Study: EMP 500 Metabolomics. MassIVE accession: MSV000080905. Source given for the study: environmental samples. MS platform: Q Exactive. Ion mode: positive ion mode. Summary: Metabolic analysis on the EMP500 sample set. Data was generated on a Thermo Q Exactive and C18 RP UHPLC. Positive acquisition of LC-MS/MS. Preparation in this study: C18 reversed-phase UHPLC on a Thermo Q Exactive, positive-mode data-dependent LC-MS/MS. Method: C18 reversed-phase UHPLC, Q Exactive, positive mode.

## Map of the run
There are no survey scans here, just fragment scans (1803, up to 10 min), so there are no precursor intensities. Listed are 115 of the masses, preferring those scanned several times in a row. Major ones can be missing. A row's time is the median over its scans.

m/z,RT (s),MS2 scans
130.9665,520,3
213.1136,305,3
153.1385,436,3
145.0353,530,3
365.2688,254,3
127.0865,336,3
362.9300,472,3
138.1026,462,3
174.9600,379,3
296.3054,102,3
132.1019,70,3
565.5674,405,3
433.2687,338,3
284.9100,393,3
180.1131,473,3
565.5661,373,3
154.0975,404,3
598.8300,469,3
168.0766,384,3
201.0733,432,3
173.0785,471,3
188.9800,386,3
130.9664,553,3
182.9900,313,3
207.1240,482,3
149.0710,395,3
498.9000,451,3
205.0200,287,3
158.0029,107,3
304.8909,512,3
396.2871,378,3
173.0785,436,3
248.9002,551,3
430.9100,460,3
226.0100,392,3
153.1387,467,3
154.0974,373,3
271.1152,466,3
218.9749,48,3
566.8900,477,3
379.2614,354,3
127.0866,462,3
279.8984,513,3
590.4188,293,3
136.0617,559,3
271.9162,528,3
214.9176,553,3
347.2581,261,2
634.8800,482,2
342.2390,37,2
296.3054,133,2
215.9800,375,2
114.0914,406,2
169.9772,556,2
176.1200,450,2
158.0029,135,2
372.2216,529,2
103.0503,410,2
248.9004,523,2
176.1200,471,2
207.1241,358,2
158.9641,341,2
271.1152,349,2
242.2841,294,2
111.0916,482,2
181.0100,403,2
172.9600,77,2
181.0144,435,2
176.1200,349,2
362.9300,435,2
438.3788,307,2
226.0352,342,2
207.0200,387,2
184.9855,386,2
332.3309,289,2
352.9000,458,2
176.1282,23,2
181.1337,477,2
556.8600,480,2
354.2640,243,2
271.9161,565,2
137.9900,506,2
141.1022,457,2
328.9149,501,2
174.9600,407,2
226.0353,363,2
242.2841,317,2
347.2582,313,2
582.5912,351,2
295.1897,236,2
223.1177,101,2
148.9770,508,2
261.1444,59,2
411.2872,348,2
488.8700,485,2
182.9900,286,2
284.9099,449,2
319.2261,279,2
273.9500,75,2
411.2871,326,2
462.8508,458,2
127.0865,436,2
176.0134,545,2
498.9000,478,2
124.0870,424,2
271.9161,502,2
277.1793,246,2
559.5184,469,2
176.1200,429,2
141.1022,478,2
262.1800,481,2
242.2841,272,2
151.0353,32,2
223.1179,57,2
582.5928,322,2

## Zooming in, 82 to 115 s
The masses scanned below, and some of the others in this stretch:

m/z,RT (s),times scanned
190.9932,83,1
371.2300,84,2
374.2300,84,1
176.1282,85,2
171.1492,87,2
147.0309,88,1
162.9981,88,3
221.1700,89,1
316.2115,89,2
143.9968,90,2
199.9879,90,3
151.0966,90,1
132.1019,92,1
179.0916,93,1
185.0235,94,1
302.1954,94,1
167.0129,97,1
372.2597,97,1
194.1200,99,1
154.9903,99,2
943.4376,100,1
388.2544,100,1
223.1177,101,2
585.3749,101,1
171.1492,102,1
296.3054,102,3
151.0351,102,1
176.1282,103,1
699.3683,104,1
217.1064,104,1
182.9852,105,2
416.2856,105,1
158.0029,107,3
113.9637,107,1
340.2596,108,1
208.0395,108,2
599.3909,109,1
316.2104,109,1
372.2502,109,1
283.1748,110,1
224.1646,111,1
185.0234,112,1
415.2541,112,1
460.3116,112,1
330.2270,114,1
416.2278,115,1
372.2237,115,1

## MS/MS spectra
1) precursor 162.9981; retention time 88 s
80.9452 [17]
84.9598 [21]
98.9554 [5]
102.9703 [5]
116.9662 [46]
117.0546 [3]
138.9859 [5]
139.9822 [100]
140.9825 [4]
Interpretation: Reads as inorganic or metal-containing ion. This scan alone may not settle the call.

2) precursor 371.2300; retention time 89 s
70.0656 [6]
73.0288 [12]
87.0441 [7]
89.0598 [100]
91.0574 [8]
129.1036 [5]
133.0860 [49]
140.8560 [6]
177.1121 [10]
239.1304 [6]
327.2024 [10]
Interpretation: Likely Octaethylene glycol, OCCOCCOCCOCCOCCOCCOCCOCCO or a close isomer (C16H34O9, [M+H]+).
Peak formulas, by exact mass: 73.0288 = C3H5O2+; 87.0441 = C4H7O2+; 89.0598 = C4H9O2+; 133.0860 = C6H13O3+; 177.1121 = C8H17O4+; 327.2024 = C14H31O8+
Structure candidates for C16H34O9 [M+H]+, most likely first: 45% Octaethylene glycol, OCCOCCOCCOCCOCCOCCOCCOCCO; 55% not listed

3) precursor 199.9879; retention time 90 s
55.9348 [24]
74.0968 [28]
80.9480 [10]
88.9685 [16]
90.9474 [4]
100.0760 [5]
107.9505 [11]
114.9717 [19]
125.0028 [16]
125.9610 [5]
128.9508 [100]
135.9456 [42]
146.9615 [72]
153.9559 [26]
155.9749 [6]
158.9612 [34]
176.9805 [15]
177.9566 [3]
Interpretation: Reads as inorganic or metal-containing ion.

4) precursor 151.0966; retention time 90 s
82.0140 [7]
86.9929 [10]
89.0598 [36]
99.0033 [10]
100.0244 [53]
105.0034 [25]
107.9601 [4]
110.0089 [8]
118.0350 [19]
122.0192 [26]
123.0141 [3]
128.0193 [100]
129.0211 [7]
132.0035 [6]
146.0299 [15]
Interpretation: Ion C6H15O4+, likely [M+H]+ of C6H14O4; structure open. Some main peaks are unassigned, so the spectrum may be mixed.

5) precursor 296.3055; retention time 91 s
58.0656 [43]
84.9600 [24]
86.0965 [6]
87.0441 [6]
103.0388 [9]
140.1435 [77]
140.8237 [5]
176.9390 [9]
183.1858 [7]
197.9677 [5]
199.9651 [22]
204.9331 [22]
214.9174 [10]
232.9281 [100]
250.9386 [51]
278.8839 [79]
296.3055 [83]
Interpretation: Fragments with one fitting formula: 140.1435 C9H18N+, 87.0441 C4H7O2+, 86.0965 C5H12N+, 58.0656 C3H8N+.

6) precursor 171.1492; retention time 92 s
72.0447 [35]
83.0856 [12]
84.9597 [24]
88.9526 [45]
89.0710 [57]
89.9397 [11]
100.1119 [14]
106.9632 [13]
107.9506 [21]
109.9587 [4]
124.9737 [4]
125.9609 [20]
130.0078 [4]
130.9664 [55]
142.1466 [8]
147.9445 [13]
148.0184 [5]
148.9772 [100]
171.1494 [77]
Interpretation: Tentative composition C9H19N2O+. Some main peaks are unassigned, so the spectrum may be mixed.

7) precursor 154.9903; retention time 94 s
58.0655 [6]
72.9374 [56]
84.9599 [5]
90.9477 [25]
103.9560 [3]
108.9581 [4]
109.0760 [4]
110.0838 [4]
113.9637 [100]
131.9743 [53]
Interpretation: Reads as inorganic or metal-containing ion.

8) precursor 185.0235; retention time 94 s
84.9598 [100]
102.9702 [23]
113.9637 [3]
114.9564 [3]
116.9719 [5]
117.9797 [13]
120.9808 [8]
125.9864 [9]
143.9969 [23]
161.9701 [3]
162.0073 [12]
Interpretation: Reads as inorganic or metal-containing ion.

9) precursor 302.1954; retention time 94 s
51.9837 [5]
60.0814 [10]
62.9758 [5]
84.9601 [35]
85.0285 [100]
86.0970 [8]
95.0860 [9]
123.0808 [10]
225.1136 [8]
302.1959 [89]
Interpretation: Level 3: CAR 8:1;O | C15H27NO5 | [M+H]+. Only the carbons, unsaturation and extra oxygens of the chain are known.
Peak formulas, by exact mass: 60.0814 = C3H10N+; 85.0285 = C4H5O2+; 86.0970 = C5H12N+; 95.0860 = C7H11+; 123.0808 = C8H11O+; 225.1136 = C12H17O4+; 302.1959 = C15H28NO5+ (precursor)

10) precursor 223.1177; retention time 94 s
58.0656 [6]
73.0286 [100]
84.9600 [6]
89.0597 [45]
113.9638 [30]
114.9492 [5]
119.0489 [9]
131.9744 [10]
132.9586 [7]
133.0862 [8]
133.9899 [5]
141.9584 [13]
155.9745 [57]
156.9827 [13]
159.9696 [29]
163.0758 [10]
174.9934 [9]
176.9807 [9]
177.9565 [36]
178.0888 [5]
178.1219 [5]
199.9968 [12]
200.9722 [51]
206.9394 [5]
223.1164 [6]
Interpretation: Ion C9H19O6+, likely [M+H]+ of C9H18O6; structure open. Some main peaks are unassigned, so the spectrum may be mixed.

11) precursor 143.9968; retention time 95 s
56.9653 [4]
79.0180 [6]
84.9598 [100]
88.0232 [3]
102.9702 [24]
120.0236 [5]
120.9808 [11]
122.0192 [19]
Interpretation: Reads as inorganic or metal-containing ion.

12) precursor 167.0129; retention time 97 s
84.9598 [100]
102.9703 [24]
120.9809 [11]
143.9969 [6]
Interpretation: Reads as inorganic or metal-containing ion.

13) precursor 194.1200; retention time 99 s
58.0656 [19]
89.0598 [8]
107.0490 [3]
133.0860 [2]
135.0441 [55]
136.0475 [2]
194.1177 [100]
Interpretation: Ion C11H16NO2+, likely [M+H]+ of C11H15NO2; structure open.
Peak formulas, by exact mass: 58.0656 = C3H8N+; 107.0490 = C7H7O+; 135.0441 = C8H7O2+; 194.1177 = C11H16NO2+ (precursor)
Structure candidates for C11H15NO2 [M+H]+, most likely first: 20% Butyl 4-aminobenzoate, CCCCOC(=O)c1ccc(N)cc1; 4% pentyl pyridine-4-carboxylate, CCCCCOC(=O)c1ccncc1; 76% not listed

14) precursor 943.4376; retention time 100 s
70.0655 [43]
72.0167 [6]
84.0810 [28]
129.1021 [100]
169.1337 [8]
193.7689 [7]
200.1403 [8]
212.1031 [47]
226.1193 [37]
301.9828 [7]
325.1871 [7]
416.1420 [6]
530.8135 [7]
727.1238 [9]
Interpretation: Fragments with one fitting formula: 84.0810 C5H10N+, 70.0655 C4H8N+.

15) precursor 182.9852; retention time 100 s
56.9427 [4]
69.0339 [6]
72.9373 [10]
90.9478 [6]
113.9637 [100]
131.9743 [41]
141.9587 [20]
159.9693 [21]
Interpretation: Reads as inorganic or metal-containing ion.

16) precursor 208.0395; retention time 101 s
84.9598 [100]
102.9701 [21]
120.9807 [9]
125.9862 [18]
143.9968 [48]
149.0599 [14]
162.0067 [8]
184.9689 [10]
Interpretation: Probably not a sample metabolite as such: calcium adduct ion, CaC7H10N3O2+.

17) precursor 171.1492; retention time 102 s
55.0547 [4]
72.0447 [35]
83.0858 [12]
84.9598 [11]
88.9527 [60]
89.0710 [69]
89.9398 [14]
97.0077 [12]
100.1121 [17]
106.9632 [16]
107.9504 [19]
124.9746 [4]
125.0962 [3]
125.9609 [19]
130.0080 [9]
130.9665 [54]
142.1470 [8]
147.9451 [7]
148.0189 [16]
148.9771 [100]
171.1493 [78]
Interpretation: Ion C9H19N2O+, likely [M+H]+ of C9H18N2O; structure open. Some main peaks are unassigned, so the spectrum may be mixed.

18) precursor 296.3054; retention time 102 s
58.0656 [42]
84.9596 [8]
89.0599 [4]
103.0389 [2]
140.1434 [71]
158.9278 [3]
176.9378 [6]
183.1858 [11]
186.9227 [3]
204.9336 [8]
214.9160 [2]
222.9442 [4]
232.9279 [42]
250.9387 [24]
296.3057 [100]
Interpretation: Fragments with one fitting formula: 140.1434 C9H18N+, 89.0599 C4H9O2+, 58.0656 C3H8N+.

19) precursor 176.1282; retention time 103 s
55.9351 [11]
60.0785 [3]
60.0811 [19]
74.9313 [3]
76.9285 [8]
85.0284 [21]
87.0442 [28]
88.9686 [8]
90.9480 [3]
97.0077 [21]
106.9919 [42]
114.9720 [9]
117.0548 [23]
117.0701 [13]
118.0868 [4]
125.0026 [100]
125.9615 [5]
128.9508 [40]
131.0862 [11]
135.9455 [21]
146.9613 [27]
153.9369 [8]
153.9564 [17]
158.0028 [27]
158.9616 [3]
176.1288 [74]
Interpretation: Tentative composition C8H18NO3+. Some main peaks are unassigned, so the spectrum may be mixed.

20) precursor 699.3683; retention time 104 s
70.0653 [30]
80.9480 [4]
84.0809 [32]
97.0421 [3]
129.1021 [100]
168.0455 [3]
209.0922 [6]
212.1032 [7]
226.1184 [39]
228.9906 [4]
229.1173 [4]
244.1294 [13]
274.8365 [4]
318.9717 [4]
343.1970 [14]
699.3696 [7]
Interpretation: Fragments with one fitting formula: 84.0809 C5H10N+, 70.0653 C4H8N+.

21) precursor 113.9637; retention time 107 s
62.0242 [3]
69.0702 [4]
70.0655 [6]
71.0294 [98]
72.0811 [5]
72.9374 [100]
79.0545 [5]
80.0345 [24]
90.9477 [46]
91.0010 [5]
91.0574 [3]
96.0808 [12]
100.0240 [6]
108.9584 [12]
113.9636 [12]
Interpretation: Probably not a sample metabolite as such: iron adduct ion, FeC2H4NO+.

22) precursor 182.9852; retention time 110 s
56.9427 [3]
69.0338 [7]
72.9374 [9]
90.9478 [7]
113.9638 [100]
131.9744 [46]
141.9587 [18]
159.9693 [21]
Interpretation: Reads as inorganic or metal-containing ion.

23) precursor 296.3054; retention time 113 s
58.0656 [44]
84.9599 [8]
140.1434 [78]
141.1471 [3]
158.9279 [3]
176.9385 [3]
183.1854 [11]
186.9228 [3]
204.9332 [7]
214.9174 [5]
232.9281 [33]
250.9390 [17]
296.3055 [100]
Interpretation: Tentative composition C18H38N3+.
Peak formulas, by exact mass: 58.0656 = C3H8N+; 140.1434 = C9H18N+; 183.1854 = C11H23N2+; 296.3055 = C18H38N3+ (precursor)

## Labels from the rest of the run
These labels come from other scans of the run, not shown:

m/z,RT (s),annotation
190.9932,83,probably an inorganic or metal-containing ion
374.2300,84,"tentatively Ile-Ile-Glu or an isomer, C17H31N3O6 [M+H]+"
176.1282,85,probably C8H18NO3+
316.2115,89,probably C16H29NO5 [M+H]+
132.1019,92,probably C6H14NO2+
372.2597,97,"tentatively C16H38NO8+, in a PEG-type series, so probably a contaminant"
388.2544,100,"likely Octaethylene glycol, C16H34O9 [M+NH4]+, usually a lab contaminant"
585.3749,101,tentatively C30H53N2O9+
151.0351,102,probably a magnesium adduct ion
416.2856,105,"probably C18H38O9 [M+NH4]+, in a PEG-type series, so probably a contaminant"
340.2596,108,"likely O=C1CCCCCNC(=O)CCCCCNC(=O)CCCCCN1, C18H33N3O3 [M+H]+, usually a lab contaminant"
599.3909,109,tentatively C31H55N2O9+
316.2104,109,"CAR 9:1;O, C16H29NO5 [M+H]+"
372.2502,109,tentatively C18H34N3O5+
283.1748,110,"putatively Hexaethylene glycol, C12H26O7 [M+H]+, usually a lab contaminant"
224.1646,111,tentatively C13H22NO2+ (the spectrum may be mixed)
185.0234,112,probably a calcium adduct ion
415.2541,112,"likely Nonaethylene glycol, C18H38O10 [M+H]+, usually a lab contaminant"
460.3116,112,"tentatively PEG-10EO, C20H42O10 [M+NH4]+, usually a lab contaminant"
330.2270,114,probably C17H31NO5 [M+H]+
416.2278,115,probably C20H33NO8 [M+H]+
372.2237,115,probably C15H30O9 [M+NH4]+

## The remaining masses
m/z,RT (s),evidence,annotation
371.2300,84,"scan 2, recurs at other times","likely Octaethylene glycol or an isomer, C16H34O9 [M+H]+, usually a lab contaminant (perhaps background, or a peak's tail)"
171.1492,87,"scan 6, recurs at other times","tentatively C9H19N2O+ (the spectrum may be mixed) (perhaps background, or a peak's tail)"
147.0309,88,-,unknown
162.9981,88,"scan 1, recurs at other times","probably an inorganic or metal-containing ion (perhaps background, or a peak's tail)"
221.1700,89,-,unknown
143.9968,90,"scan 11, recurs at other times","probably an inorganic or metal-containing ion (perhaps background, or a peak's tail)"
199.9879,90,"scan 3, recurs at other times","probably an inorganic or metal-containing ion (perhaps background, or a peak's tail)"
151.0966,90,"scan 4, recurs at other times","probably C6H14O4 [M+H]+ (the spectrum may be mixed) (perhaps background, or a peak's tail)"
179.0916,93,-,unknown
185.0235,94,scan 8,probably an inorganic or metal-containing ion
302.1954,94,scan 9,"CAR 8:1;O, C15H27NO5 [M+H]+"
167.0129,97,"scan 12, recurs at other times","probably an inorganic or metal-containing ion (perhaps background, or a peak's tail)"
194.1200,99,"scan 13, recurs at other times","probably C11H15NO2 [M+H]+ (perhaps background, or a peak's tail)"
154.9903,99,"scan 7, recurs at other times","probably an inorganic or metal-containing ion (perhaps background, or a peak's tail)"
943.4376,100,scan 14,unknown
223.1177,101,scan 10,probably C9H18O6 [M+H]+ (the spectrum may be mixed)
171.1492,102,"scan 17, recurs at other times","probably C9H18N2O [M+H]+ (the spectrum may be mixed) (perhaps background, or a peak's tail)"
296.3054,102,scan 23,tentatively C18H38N3+
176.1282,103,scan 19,tentatively C8H18NO3+ (the spectrum may be mixed)
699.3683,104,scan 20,unknown
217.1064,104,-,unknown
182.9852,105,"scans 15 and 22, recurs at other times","probably an inorganic or metal-containing ion (perhaps background, or a peak's tail)"
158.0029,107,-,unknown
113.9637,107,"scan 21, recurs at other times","probably an iron adduct ion (perhaps background, or a peak's tail)"
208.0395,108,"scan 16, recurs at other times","probably a calcium adduct ion (perhaps background, or a peak's tail)"